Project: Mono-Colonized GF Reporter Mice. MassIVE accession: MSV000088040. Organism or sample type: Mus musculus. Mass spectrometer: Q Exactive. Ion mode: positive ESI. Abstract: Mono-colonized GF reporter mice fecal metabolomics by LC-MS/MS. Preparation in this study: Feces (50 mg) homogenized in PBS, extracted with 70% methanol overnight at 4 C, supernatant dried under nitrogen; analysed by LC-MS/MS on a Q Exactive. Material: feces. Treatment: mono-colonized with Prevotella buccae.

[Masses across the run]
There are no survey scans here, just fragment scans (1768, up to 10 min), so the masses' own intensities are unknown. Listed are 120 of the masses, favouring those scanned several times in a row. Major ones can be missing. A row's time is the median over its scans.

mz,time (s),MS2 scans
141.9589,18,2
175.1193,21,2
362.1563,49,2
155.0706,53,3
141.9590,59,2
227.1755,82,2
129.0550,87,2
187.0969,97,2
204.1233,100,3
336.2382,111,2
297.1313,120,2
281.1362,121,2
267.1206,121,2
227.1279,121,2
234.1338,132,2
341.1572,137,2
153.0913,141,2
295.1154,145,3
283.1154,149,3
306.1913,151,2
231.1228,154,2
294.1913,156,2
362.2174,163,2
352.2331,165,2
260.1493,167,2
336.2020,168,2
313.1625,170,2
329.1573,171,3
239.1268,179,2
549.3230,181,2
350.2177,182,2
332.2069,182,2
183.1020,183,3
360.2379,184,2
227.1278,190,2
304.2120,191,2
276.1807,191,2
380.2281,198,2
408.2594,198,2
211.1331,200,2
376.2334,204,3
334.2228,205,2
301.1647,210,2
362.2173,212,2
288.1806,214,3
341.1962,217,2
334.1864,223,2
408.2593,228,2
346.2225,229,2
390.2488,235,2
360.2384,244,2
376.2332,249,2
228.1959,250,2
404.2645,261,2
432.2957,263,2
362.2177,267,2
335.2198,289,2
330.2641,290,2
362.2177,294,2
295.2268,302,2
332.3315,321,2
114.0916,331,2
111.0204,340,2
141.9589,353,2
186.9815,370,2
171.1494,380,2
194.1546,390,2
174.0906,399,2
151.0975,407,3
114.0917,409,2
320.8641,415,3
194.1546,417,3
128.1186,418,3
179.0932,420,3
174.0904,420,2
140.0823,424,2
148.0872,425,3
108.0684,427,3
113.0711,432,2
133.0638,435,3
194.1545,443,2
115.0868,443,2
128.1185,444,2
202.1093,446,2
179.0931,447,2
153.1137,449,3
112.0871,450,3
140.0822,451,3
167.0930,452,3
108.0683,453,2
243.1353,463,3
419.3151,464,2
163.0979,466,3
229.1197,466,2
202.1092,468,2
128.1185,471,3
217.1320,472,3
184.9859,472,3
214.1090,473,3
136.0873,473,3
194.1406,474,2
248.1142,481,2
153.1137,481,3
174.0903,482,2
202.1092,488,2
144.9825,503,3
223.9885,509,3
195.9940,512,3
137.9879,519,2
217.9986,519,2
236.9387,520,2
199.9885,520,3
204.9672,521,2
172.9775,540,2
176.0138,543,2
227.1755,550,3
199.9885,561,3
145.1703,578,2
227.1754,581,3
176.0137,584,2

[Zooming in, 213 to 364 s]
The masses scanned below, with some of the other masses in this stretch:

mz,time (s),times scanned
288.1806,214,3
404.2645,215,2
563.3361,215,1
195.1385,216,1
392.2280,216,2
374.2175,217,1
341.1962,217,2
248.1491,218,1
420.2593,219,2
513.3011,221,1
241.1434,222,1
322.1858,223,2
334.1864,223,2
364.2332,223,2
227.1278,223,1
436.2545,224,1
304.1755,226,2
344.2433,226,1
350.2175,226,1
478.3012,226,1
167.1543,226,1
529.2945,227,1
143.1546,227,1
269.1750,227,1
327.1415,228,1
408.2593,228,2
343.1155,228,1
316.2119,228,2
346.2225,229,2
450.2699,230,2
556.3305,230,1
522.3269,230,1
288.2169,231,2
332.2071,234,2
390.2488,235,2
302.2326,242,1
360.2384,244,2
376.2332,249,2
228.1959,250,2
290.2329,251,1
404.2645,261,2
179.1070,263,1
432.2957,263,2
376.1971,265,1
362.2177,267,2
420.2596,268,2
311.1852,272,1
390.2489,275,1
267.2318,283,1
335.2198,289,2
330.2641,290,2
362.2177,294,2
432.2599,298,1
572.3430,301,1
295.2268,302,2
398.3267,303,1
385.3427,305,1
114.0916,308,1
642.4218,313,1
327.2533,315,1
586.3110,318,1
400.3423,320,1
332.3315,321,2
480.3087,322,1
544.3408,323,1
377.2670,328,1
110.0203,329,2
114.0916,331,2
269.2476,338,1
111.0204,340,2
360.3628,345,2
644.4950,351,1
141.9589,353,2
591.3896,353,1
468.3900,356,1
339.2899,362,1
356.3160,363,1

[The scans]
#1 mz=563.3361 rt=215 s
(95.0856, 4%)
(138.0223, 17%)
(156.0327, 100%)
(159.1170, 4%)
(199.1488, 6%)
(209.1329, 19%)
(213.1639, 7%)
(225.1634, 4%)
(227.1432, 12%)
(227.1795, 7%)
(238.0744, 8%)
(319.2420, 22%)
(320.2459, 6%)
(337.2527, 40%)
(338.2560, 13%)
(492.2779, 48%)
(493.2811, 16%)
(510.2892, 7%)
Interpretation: Assigned product ions: 492.2779 C27H42NO5S+, 227.1432 C16H19O+, 156.0327 C3H10NO4S+, 138.0223 C3H8NO3S+. [M+NH4]+ of C27H47NO8S, probably CC(CCC(=O)NC(CO)CS(=O)(=O)O)C1CCC2C3C(O)CC4CC(O)CCC4(C)C3CC(O)C12C. Confidence 0.70.
Chance of each structure for C27H47NO8S [M+NH4]+: CC(CCC(=O)NC(CO)CS(=O)(=O)O)C1CCC2C3C(O)CC4CC(O)CCC4(C)C3CC(O)C12C: 0.70; other: 0.30

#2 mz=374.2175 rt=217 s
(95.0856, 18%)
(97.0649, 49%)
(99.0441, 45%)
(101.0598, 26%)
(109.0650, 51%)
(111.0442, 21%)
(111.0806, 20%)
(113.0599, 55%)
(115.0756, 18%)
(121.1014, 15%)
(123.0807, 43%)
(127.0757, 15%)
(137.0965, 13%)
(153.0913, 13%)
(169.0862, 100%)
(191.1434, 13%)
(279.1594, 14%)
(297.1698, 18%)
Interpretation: Ion C18H32NO7+, likely [M+NH4]+ of C18H28O7; structure open. Confidence 0.78.

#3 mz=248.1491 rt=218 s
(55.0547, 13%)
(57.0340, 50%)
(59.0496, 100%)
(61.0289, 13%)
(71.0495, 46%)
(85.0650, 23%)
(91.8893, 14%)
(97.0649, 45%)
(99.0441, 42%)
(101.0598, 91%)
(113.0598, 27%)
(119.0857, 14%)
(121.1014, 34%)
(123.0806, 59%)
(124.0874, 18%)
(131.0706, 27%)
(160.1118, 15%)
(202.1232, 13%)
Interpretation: Fragment formulas: 101.0598 C5H9O2+, 59.0496 C3H7O+, 57.0340 C3H5O+. Ion C11H22NO5+, likely [M+NH4]+ of C11H18O5; structure open. Confidence 0.90.

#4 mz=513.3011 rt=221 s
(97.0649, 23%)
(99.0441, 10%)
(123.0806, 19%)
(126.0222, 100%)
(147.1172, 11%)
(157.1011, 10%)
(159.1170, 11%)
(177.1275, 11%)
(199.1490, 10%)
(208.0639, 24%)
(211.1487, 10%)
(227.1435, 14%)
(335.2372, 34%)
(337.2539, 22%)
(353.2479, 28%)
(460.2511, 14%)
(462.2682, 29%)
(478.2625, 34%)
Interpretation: Ion C26H45N2O6S+, likely [M+NH4]+ of C26H41NO6S; structure open. Confidence 0.91.

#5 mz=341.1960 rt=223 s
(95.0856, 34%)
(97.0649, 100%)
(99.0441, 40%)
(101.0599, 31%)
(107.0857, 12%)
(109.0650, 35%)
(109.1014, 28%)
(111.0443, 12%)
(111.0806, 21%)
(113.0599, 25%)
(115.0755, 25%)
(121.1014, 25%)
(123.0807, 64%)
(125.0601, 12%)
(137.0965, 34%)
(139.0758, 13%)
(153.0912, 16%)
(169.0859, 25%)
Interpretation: Fragment formulas: 109.0650 C7H9O+, 99.0441 C5H7O2+, 97.0649 C6H9O+. Ion formula probably C18H29O6+. Confidence 0.80.

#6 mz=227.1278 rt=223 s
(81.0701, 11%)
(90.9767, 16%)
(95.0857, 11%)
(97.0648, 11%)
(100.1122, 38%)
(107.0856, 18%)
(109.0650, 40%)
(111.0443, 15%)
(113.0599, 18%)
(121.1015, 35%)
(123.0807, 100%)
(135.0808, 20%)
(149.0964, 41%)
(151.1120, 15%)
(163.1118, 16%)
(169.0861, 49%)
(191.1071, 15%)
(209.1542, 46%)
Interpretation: Ion C12H19O4+, likely [M+H]+ of C12H18O4; structure open. Confidence 0.81.

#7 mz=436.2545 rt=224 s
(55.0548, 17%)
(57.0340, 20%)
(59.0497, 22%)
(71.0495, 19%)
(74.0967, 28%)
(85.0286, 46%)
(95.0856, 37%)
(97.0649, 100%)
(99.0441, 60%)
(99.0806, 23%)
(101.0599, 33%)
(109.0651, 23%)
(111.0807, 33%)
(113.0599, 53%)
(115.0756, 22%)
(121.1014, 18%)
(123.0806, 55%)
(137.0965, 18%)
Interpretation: Fragment formulas: 113.0599 C6H9O2+, 99.0441 C5H7O2+, 97.0649 C6H9O+, 85.0286 C4H5O2+. Ion formula C20H38NO9+; adduct and structure open. Confidence 0.96.

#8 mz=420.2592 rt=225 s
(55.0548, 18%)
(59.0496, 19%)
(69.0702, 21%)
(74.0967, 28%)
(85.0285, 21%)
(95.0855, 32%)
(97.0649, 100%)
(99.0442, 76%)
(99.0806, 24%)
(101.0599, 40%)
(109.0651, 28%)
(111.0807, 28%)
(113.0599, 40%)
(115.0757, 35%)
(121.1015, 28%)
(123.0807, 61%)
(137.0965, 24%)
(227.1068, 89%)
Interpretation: Ion formula probably C20H38NO8+. Confidence 0.80.

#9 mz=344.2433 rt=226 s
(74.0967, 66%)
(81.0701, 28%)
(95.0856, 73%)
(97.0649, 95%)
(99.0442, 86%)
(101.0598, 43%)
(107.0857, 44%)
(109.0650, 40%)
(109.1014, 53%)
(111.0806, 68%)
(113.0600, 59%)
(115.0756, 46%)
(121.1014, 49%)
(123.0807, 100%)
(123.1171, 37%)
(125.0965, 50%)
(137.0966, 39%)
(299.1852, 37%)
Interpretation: Candidate ion formulas, none certain: C18H34NO5+, score 0.89. Precursor loses C2H7N to 299.1852. Fragments with one fitting formula: 111.0806 C7H11O+, 99.0442 C5H7O2+, 97.0649 C6H9O+, 95.0856 C7H11+, 74.0967 C4H12N+.

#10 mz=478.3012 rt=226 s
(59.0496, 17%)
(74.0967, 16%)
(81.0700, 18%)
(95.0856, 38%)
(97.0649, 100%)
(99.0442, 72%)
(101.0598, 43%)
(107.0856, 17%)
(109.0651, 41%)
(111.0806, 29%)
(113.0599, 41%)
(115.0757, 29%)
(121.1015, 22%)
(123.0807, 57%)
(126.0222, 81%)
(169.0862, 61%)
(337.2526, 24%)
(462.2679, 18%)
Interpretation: Ion formula probably C23H44NO9+. Confidence 0.65.

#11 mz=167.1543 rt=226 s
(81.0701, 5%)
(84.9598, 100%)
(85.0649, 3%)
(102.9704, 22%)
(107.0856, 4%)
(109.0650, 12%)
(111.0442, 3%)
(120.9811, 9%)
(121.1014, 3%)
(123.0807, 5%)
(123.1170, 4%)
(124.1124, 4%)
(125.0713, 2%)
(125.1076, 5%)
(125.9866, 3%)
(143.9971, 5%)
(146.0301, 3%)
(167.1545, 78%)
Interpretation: Ion formula probably C10H19N2+. The call may need more than this one scan. Some main peaks are unassigned, so the spectrum may be mixed.

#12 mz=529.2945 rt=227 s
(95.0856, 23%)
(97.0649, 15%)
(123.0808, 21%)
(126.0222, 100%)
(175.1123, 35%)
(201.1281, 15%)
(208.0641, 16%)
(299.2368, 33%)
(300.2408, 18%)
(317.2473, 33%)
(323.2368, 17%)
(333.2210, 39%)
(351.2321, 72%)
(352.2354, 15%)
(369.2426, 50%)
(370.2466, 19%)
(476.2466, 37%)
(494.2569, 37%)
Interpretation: Assigned ions: 476.2466 C26H38NO5S+, 126.0222 C2H8NO3S+. Ion formula probably C26H45N2O7S+. Confidence 0.53.

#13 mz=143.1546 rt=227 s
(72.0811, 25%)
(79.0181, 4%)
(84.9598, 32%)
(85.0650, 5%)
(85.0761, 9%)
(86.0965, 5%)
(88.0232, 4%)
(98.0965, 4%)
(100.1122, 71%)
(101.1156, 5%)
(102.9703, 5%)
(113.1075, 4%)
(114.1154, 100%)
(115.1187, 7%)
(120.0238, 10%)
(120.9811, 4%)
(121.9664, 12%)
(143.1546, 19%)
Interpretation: Ion C8H19N2+, likely [M+H]+ of C8H18N2; structure open. Confidence 0.74.

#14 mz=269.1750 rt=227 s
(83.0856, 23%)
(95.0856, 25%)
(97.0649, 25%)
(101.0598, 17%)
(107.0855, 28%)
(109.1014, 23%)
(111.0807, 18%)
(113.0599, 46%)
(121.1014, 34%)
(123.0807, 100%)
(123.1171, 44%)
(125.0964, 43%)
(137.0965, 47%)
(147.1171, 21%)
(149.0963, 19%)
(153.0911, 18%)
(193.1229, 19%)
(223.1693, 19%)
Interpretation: Assigned product ions: 137.0965 C9H13O+, 125.0964 C8H13O+, 123.1171 C9H15+, 121.1014 C9H13+. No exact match. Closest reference: Dihydroartemisinin, CC1CCC2C(C)C(O)OC3OC4(C)CCC1C32OO4 ([M+H-H2O]+ 267.1591), shifted by +2.0157 (+H2). (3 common, 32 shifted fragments) Ion formula C15H25O4+. The formula is firmer than the structure.

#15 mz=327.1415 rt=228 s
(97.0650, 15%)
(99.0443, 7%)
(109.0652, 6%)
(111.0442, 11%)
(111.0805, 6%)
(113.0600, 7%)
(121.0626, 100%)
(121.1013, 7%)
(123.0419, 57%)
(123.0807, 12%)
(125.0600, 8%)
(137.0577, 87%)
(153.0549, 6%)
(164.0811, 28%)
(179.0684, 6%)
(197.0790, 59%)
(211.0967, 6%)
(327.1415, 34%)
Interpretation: Ion C14H24NaO7+, likely [M+Na]+ of C14H24O7; structure open. Confidence 0.76.

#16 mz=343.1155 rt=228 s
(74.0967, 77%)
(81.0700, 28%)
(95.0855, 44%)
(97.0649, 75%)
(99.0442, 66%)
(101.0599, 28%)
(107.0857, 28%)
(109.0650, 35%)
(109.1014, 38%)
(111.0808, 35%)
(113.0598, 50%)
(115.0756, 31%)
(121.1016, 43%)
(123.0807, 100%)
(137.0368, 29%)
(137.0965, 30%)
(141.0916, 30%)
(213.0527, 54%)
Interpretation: Elutes with scan 15, and together they fit one molecule, C14H24O7, as [M+Na]+ there and [M+K]+ here. The ion is then C14H24KO7+.

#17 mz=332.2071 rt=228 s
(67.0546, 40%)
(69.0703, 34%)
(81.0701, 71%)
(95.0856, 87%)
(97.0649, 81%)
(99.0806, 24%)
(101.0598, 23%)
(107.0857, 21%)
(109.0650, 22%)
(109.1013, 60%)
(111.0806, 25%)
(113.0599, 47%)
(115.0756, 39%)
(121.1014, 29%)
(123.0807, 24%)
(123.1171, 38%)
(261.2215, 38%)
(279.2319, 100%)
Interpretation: Assigned ions: 109.1013 C8H13+, 97.0649 C6H9O+, 95.0856 C7H11+, 81.0701 C6H9+. Ion C16H30NO6+, likely [M+NH4]+ of C16H26O6; structure open. Confidence 0.88.

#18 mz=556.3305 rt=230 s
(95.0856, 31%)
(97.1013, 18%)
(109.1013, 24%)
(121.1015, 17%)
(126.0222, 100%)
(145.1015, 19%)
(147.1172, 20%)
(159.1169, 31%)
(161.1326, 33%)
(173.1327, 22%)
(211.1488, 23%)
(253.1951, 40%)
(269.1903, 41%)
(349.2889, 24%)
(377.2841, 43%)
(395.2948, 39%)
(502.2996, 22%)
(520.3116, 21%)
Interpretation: Ion C29H50NO7S+, likely [M+H]+ of C29H49NO7S; structure open. Confidence 0.84.

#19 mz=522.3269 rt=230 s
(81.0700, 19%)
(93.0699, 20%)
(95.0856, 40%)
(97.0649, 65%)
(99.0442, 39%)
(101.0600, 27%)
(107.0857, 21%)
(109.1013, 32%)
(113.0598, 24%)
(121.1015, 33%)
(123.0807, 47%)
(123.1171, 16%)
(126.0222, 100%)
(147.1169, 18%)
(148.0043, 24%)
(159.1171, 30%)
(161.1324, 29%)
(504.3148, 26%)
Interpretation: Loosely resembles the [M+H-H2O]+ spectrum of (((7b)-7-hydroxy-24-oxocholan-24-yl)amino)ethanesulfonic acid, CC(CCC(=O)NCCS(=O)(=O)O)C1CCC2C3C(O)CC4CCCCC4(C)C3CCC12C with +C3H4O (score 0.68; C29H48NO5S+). Candidate ion formulas, none certain: C29H48NO5S+, score 0.36. Fragments with one fitting formula: 121.1015 C9H13+, 109.1013 C8H13+, 99.0442 C5H7O2+, 97.0649 C6H9O+, 95.0856 C7H11+.

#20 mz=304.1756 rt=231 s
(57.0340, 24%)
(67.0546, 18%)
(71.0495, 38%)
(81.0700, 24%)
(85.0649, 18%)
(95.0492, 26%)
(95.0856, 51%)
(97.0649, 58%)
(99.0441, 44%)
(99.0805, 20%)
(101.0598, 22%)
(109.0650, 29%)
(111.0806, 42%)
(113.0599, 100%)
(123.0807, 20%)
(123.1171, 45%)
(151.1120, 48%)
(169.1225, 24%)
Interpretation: Ion formula probably C14H26NO6+. Confidence 0.82.

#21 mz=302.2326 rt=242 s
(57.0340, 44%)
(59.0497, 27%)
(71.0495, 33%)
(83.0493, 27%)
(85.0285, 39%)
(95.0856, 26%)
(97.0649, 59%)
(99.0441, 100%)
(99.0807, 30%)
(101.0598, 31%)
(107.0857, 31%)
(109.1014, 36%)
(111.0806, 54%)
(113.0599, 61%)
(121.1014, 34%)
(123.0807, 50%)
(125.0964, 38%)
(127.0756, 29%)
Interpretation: Ion formula probably C16H32NO4+. Confidence 0.79.

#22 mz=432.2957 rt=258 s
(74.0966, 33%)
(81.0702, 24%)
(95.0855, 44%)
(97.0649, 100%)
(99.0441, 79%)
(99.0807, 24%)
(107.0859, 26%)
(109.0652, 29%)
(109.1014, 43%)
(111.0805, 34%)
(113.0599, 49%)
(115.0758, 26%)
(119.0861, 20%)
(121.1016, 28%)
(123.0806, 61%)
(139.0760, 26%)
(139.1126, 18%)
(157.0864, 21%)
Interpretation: Ion formula C22H42NO7+; adduct and structure open. Confidence 0.93.

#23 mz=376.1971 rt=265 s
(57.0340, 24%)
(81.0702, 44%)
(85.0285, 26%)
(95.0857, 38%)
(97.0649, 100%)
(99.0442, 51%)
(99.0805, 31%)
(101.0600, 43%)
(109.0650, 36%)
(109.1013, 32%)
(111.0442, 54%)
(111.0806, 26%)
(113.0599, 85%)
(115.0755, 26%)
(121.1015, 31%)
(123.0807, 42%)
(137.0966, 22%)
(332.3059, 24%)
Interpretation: Ion C17H30NO8+, likely [M+NH4]+ of C17H26O8; structure open. Confidence 0.90.

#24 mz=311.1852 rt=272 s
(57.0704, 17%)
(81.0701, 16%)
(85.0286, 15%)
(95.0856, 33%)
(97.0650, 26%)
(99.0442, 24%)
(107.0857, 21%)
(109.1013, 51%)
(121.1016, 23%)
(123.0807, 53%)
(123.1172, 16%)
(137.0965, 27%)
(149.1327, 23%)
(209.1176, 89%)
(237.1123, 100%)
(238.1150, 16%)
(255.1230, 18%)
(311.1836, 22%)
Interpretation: Ion formula probably C17H27O5+. Confidence 0.59.

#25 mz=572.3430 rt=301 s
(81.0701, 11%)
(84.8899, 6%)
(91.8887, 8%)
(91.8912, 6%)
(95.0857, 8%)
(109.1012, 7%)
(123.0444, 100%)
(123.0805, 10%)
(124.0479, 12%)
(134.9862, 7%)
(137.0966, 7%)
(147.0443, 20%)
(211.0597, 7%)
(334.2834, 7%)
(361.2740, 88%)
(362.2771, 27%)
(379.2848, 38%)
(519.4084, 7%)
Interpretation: Ion C29H50NO10+, likely [M+NH4]+ of C29H46O10; structure open. Confidence 0.96.

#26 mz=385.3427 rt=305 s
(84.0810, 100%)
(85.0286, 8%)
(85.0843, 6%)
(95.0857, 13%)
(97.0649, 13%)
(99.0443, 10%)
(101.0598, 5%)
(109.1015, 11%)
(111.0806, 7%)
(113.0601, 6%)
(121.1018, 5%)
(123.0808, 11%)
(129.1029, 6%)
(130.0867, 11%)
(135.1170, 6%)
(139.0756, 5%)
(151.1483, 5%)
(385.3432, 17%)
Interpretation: Fragment formulas: 97.0649 C6H9O+, 84.0810 C5H10N+. Ion C22H45N2O3+, likely [M+H]+ of C22H44N2O3; structure open. Confidence 0.96. Likely class: Carboxylic acids and derivatives.

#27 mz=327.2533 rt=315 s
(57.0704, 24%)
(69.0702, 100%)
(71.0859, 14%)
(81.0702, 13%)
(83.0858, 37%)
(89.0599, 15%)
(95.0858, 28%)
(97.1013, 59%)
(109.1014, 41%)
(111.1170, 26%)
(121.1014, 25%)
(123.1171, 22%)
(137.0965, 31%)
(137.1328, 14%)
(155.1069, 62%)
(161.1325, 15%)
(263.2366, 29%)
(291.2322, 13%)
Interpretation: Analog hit: FA 18:2;O | [M+H]+ | delta +30.0106 | +CH2O. 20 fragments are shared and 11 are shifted. Likely C19H34O4, observed as [M+H]+. The scaffold is a hypothesis.

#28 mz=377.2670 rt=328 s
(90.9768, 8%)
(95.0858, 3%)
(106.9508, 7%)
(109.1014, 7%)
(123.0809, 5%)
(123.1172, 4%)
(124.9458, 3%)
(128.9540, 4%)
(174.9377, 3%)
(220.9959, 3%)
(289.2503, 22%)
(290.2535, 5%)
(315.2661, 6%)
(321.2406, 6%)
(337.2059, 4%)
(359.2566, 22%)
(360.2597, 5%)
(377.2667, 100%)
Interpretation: Ion C21H38NaO4+, likely [M+Na]+ of C21H38O4; structure open. Confidence 0.96.

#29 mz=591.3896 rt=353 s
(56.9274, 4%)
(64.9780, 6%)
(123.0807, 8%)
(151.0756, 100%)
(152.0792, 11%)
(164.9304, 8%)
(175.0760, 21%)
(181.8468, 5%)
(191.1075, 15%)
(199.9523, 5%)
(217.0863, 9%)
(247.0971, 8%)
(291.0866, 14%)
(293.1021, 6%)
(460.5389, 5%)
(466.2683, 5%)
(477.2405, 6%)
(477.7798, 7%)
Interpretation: Ion formula C34H55O8+; adduct and structure open. Confidence 0.95.

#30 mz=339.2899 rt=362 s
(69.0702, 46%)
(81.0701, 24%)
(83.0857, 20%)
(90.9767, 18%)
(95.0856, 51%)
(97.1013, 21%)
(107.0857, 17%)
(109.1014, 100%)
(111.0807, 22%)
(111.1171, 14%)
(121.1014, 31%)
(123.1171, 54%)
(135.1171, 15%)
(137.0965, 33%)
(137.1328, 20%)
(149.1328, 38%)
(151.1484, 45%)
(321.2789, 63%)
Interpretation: Ion formula C21H39O3+; adduct and structure open. Confidence 0.99.

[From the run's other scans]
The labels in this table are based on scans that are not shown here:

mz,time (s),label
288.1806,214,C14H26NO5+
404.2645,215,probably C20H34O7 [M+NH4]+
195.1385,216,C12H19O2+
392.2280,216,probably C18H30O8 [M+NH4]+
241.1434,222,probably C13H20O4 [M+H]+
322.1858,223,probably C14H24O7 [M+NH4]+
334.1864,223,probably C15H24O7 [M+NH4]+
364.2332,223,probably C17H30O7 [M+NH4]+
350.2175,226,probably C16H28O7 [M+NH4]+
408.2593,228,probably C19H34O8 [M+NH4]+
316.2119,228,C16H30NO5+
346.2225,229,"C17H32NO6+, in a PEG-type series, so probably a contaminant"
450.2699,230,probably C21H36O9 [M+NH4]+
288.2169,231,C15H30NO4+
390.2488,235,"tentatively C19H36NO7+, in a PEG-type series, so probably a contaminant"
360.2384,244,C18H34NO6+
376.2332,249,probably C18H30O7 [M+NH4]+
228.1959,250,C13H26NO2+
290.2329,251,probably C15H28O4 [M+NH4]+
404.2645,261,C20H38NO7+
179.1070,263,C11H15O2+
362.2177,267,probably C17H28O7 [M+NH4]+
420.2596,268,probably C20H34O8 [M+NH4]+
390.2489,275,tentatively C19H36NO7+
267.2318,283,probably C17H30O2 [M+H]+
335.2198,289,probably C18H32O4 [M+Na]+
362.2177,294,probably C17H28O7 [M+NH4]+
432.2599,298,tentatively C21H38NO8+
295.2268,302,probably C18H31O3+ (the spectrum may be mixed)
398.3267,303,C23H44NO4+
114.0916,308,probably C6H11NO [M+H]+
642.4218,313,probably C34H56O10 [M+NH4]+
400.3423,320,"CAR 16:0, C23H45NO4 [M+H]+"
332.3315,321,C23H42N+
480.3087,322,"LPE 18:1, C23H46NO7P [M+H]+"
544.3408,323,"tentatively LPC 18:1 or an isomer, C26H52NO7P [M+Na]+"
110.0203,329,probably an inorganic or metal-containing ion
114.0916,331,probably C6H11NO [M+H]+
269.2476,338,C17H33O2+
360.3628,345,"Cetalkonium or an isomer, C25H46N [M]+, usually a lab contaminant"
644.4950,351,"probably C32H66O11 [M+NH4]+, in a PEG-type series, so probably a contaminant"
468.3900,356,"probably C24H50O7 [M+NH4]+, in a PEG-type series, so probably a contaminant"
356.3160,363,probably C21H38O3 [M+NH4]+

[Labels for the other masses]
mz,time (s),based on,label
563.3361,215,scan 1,"likely CC(CCC(=O)NC(CO)CS(=O)(=O)O)C1CCC2C3C(O)CC4CC(O)CCC4(C)C3CC(O)C12C, C27H47NO8S [M+NH4]+"
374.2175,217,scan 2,probably C18H28O7 [M+NH4]+
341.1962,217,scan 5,tentatively C18H29O6+
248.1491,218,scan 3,probably C11H18O5 [M+NH4]+
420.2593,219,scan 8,tentatively C20H38NO8+
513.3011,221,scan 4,probably C26H41NO6S [M+NH4]+
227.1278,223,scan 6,"probably C12H18O4 [M+H]+, in a PEG-type series, so probably a contaminant"
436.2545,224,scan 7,C20H38NO9+
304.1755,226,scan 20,tentatively C14H26NO6+
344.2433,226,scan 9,unlabelled
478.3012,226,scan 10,"tentatively C23H44NO9+, in a PEG-type series, so probably a contaminant"
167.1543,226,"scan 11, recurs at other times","tentatively C10H19N2+ (the spectrum may be mixed) (perhaps background, or a peak's tail)"
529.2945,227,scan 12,tentatively C26H45N2O7S+
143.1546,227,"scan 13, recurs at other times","probably C8H18N2 [M+H]+ (perhaps background, or a peak's tail)"
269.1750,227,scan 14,C15H25O4+
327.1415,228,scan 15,probably C14H24O7 [M+Na]+
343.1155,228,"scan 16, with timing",probably [M+K]+ of the molecule that gives 327.1415 (C14H24O7)
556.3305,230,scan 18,probably C29H49NO7S [M+H]+
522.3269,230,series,"likely a PEG-type polymer or detergent, in a series 44.026 Da apart in neutral mass"
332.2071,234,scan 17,probably C16H26O6 [M+NH4]+
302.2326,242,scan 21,tentatively C16H32NO4+
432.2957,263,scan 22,C22H42NO7+
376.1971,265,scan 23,probably C17H26O8 [M+NH4]+
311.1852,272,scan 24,tentatively C17H27O5+
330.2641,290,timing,probably [M+NH4]+ of the molecule that gives 335.2198 (C18H32O4)
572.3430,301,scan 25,probably C29H46O10 [M+NH4]+
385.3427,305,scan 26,probably C22H44N2O3 [M+H]+
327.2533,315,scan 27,probably C19H34O4 [M+H]+
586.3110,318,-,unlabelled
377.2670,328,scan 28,probably C21H38O4 [M+Na]+
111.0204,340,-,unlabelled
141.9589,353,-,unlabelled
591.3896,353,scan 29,C34H55O8+
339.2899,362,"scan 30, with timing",probably [M+H]+ of the molecule that gives 356.3160 (C21H38O3)

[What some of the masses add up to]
- At 228 s, 2 masses probably come from one molecule, C14H24O7: 327.1415 [M+Na]+ and 343.1155 [M+K]+.
- At 289 s, 2 masses probably come from one molecule, C18H32O4: 335.2198 [M+Na]+ and 330.2641 [M+NH4]+.
- At 363 s, 2 masses probably come from one molecule, C21H38O3: 356.3160 [M+NH4]+ and 339.2899 [M+H]+.